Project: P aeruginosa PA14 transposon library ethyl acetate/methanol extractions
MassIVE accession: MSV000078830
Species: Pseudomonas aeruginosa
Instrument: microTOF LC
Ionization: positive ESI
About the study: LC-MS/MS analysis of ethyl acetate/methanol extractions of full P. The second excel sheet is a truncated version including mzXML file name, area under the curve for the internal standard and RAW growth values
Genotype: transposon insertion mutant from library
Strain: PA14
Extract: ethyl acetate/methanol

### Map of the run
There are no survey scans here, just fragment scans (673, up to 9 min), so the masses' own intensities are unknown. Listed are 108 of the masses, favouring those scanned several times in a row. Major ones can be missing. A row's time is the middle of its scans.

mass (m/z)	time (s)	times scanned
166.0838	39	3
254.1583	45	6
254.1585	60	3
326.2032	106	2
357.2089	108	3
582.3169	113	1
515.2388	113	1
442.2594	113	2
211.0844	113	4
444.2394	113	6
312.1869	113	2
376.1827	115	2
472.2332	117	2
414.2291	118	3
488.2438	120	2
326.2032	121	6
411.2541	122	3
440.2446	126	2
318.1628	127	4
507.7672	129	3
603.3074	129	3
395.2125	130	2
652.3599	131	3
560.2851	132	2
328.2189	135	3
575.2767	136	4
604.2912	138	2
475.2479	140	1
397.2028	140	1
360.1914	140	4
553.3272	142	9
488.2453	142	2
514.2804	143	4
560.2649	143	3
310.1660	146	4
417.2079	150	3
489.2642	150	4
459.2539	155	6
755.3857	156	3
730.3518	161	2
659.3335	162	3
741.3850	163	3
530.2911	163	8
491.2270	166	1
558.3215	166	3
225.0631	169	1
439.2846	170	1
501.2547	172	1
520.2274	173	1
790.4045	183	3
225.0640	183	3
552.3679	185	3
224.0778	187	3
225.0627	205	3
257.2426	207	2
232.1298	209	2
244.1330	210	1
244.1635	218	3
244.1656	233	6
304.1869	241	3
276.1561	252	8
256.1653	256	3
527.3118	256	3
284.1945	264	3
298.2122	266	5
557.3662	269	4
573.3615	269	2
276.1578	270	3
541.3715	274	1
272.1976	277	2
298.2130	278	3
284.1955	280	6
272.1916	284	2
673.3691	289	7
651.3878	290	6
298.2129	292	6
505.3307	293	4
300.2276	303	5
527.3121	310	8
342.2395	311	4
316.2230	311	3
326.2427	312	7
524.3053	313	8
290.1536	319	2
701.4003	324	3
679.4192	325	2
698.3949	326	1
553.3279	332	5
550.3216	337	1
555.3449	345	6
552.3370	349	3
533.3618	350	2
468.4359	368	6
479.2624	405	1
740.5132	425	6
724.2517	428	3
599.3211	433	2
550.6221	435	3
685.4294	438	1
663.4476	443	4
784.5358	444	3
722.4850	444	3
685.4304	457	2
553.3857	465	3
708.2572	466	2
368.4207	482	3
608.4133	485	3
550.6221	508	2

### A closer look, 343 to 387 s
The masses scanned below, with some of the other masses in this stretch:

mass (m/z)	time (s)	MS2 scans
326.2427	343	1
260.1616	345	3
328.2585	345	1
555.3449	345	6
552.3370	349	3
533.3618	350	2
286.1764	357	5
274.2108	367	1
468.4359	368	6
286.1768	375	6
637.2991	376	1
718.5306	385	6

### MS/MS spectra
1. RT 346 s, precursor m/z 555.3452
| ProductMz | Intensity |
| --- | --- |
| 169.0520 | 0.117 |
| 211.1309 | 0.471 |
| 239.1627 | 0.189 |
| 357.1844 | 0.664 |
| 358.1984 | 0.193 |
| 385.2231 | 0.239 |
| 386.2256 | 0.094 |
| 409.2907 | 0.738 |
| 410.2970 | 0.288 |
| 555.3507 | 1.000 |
Tentatively CCCCCCCCCC(CC(=O)O)OC(=O)CC(CCCCCCC)OC1OC(C)C(O)C(O)C1O or a related isomer (C28H52O9, [M+Na]+). Likely class: Fatty Acyls.
Peak assignments: 357.1844 C16H30NaO7+ | 409.2907 C22H42NaO5+ | 555.3507 C28H52NaO9+ (precursor)
Possible structures for C28H52O9 [M+Na]+ (probability): 33% CCCCCCCCCC(CC(=O)O)OC(=O)CC(CCCCCCC)OC1OC(C)C(O)C(O)C1O | 13% CCCCCCCCCC(CC(=O)OC(CCCCCCC)CC(=O)O)OC1OC(C)C(O)C(O)C1O | 54% not listed

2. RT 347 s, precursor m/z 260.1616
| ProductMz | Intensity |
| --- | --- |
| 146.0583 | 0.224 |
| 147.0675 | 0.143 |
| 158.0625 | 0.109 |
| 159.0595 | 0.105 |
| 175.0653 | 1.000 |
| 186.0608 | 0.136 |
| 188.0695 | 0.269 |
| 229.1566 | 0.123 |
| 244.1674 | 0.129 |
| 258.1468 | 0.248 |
Likely formula C16H21NO2 ([M+H]+, ion C16H22NO2+).

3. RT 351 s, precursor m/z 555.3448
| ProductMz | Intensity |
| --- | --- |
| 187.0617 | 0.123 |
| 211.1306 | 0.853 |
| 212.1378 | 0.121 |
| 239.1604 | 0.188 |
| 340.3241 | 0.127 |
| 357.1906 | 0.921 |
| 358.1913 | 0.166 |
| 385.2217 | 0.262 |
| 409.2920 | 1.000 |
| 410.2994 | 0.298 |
Tentatively CCCCCCCCCC(CC(=O)O)OC(=O)CC(CCCCCCC)OC1OC(C)C(O)C(O)C1O or a related isomer (C28H52O9, [M+Na]+). Likely class: Fatty Acyls.
Peak assignments: 187.0617 C8H11O5+ | 239.1604 C12H24NaO3+ | 409.2920 C22H42NaO5+
Possible structures for C28H52O9 [M+Na]+ (probability): 40% CCCCCCCCCC(CC(=O)O)OC(=O)CC(CCCCCCC)OC1OC(C)C(O)C(O)C1O | 15% CCCCCCCCCC(CC(=O)OC(CCCCCCC)CC(=O)O)OC1OC(C)C(O)C(O)C1O | 45% not listed

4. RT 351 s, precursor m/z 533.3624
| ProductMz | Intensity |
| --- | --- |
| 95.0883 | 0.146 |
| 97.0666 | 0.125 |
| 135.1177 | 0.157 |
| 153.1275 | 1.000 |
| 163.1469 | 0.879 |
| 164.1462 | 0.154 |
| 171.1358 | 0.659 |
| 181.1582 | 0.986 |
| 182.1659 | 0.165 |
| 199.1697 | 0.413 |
Appears at about the same time as scan 1, and the two masses fit one molecule, C28H52O9, as [M+Na]+ there and [M+H]+ here. Without that clue: Tentatively CCCCCCCCCC(CC(=O)OC(CCCCCCC)CC(=O)O)OC1OC(C)C(O)C(O)C1O or a related isomer (C28H52O9, [M+H]+).
Peak assignments: 97.0666 C6H9O+ | 135.1177 C10H15+ | 153.1275 C10H17O+ | 163.1469 C12H19+ | 181.1582 C12H21O+ | 199.1697 C12H23O2+
Possible structures for C28H52O9 [M+H]+ (probability): 26% CCCCCCCCCC(CC(=O)OC(CCCCCCC)CC(=O)O)OC1OC(C)C(O)C(O)C1O | 18% CCCCCCCCCC(CC(=O)O)OC(=O)CC(CCCCCCC)OC1OC(C)C(O)C(O)C1O | 56% not listed

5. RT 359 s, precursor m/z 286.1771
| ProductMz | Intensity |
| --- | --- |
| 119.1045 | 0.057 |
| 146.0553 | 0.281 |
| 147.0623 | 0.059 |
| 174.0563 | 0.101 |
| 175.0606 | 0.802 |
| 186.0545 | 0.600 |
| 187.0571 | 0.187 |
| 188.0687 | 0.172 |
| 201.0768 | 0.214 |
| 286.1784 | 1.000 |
Ion formula probably C18H24NO2+.

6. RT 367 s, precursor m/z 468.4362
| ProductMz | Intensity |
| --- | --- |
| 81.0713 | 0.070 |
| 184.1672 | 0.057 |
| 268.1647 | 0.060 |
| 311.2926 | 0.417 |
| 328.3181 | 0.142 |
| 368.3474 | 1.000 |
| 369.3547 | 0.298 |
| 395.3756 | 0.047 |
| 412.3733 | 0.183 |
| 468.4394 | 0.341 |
Tentatively CCCCCCCCCCCCCCCCCC(=O)OCCN1C(C)(C)CC(O)CC1(C)C or a related isomer (C29H57NO3, [M+H]+). Likely class: Fatty Acyls.
Peak assignments: 81.0713 C6H9+ | 311.2926 C20H39O2+ | 328.3181 C20H42NO2+ | 369.3547 C27H45+ | 468.4394 C29H58NO3+ (precursor)

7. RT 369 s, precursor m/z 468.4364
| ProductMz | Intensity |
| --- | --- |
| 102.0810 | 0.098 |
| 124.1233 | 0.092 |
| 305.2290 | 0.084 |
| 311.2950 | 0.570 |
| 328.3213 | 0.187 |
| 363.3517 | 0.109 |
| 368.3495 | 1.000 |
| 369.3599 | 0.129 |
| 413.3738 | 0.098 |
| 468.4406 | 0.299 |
Likely CCCCCCCCCCCCCCCCCC(=O)OCCN1C(C)(C)CC(O)CC1(C)C or a close isomer (C29H57NO3, [M+H]+). Likely class: Fatty Acyls.
Peak assignments: 311.2950 C20H39O2+ | 328.3213 C20H42NO2+ | 368.3495 C23H46NO2+ | 468.4406 C29H58NO3+ (precursor)

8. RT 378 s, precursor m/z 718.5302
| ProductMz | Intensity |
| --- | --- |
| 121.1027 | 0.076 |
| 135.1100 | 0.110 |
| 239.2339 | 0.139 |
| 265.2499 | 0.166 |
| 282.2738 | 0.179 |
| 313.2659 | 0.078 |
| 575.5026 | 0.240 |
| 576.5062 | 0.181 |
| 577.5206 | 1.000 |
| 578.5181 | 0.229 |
Ion formula probably C39H77NO8P+.
Peak assignments: 121.1027 C9H13+ | 265.2499 C18H33O+ | 575.5026 C37H67O4+ | 576.5062 C33H71NO4P+ | 577.5206 C37H69O4+

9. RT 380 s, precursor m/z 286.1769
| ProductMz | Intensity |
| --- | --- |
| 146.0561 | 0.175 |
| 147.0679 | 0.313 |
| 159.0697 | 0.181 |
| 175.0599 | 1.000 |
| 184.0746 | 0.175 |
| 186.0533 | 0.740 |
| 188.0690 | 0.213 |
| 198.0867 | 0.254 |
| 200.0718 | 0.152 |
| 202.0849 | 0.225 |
Likely formula C18H23NO2 ([M+H]+, ion C18H24NO2+).
Peak assignments: 186.0533 C11H8NO2+ | 188.0690 C11H10NO2+ | 200.0718 C12H10NO2+ | 202.0849 C12H12NO2+
Possible structures for C18H23NO2 [M+H]+ (probability): 19% 1-hydroxy-2-(non-1-en-1-yl)quinolin-4-one, CCCCCCCC=Cc1cc(=O)c2ccccc2n1O | 4% 1-hydroxy-2-[(E)-non-2-enyl]quinolin-4-one, CCCCCCC=CCc1cc(=O)c2ccccc2n1O | 77% not listed

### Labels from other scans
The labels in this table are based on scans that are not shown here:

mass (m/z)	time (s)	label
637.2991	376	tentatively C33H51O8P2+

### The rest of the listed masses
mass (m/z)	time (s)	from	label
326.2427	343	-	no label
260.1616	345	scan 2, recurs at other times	probably C16H21NO2 [M+H]+ (perhaps background, or a peak's tail)
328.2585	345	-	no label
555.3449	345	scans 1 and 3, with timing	tentatively CCCCCCCCCC(CC(=O)O)OC(=O)CC(CCCCCCC)OC1OC(C)C(O)C(O)C1O or an isomer, C28H52O9 [M+Na]+, though it may just be [M+Na]+ of the molecule that gives 533.3618 (C28H52O9)
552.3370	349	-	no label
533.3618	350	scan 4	tentatively CCCCCCCCCC(CC(=O)OC(CCCCCCC)CC(=O)O)OC1OC(C)C(O)C(O)C1O or an isomer, C28H52O9 [M+H]+
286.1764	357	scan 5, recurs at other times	tentatively C18H24NO2+ (perhaps background, or a peak's tail)
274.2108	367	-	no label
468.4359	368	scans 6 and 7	likely CCCCCCCCCCCCCCCCCC(=O)OCCN1C(C)(C)CC(O)CC1(C)C or an isomer, C29H57NO3 [M+H]+, usually a lab contaminant
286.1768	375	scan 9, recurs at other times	probably C18H23NO2 [M+H]+ (perhaps background, or a peak's tail)
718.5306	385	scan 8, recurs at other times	tentatively C39H77NO8P+ (perhaps background, or a peak's tail)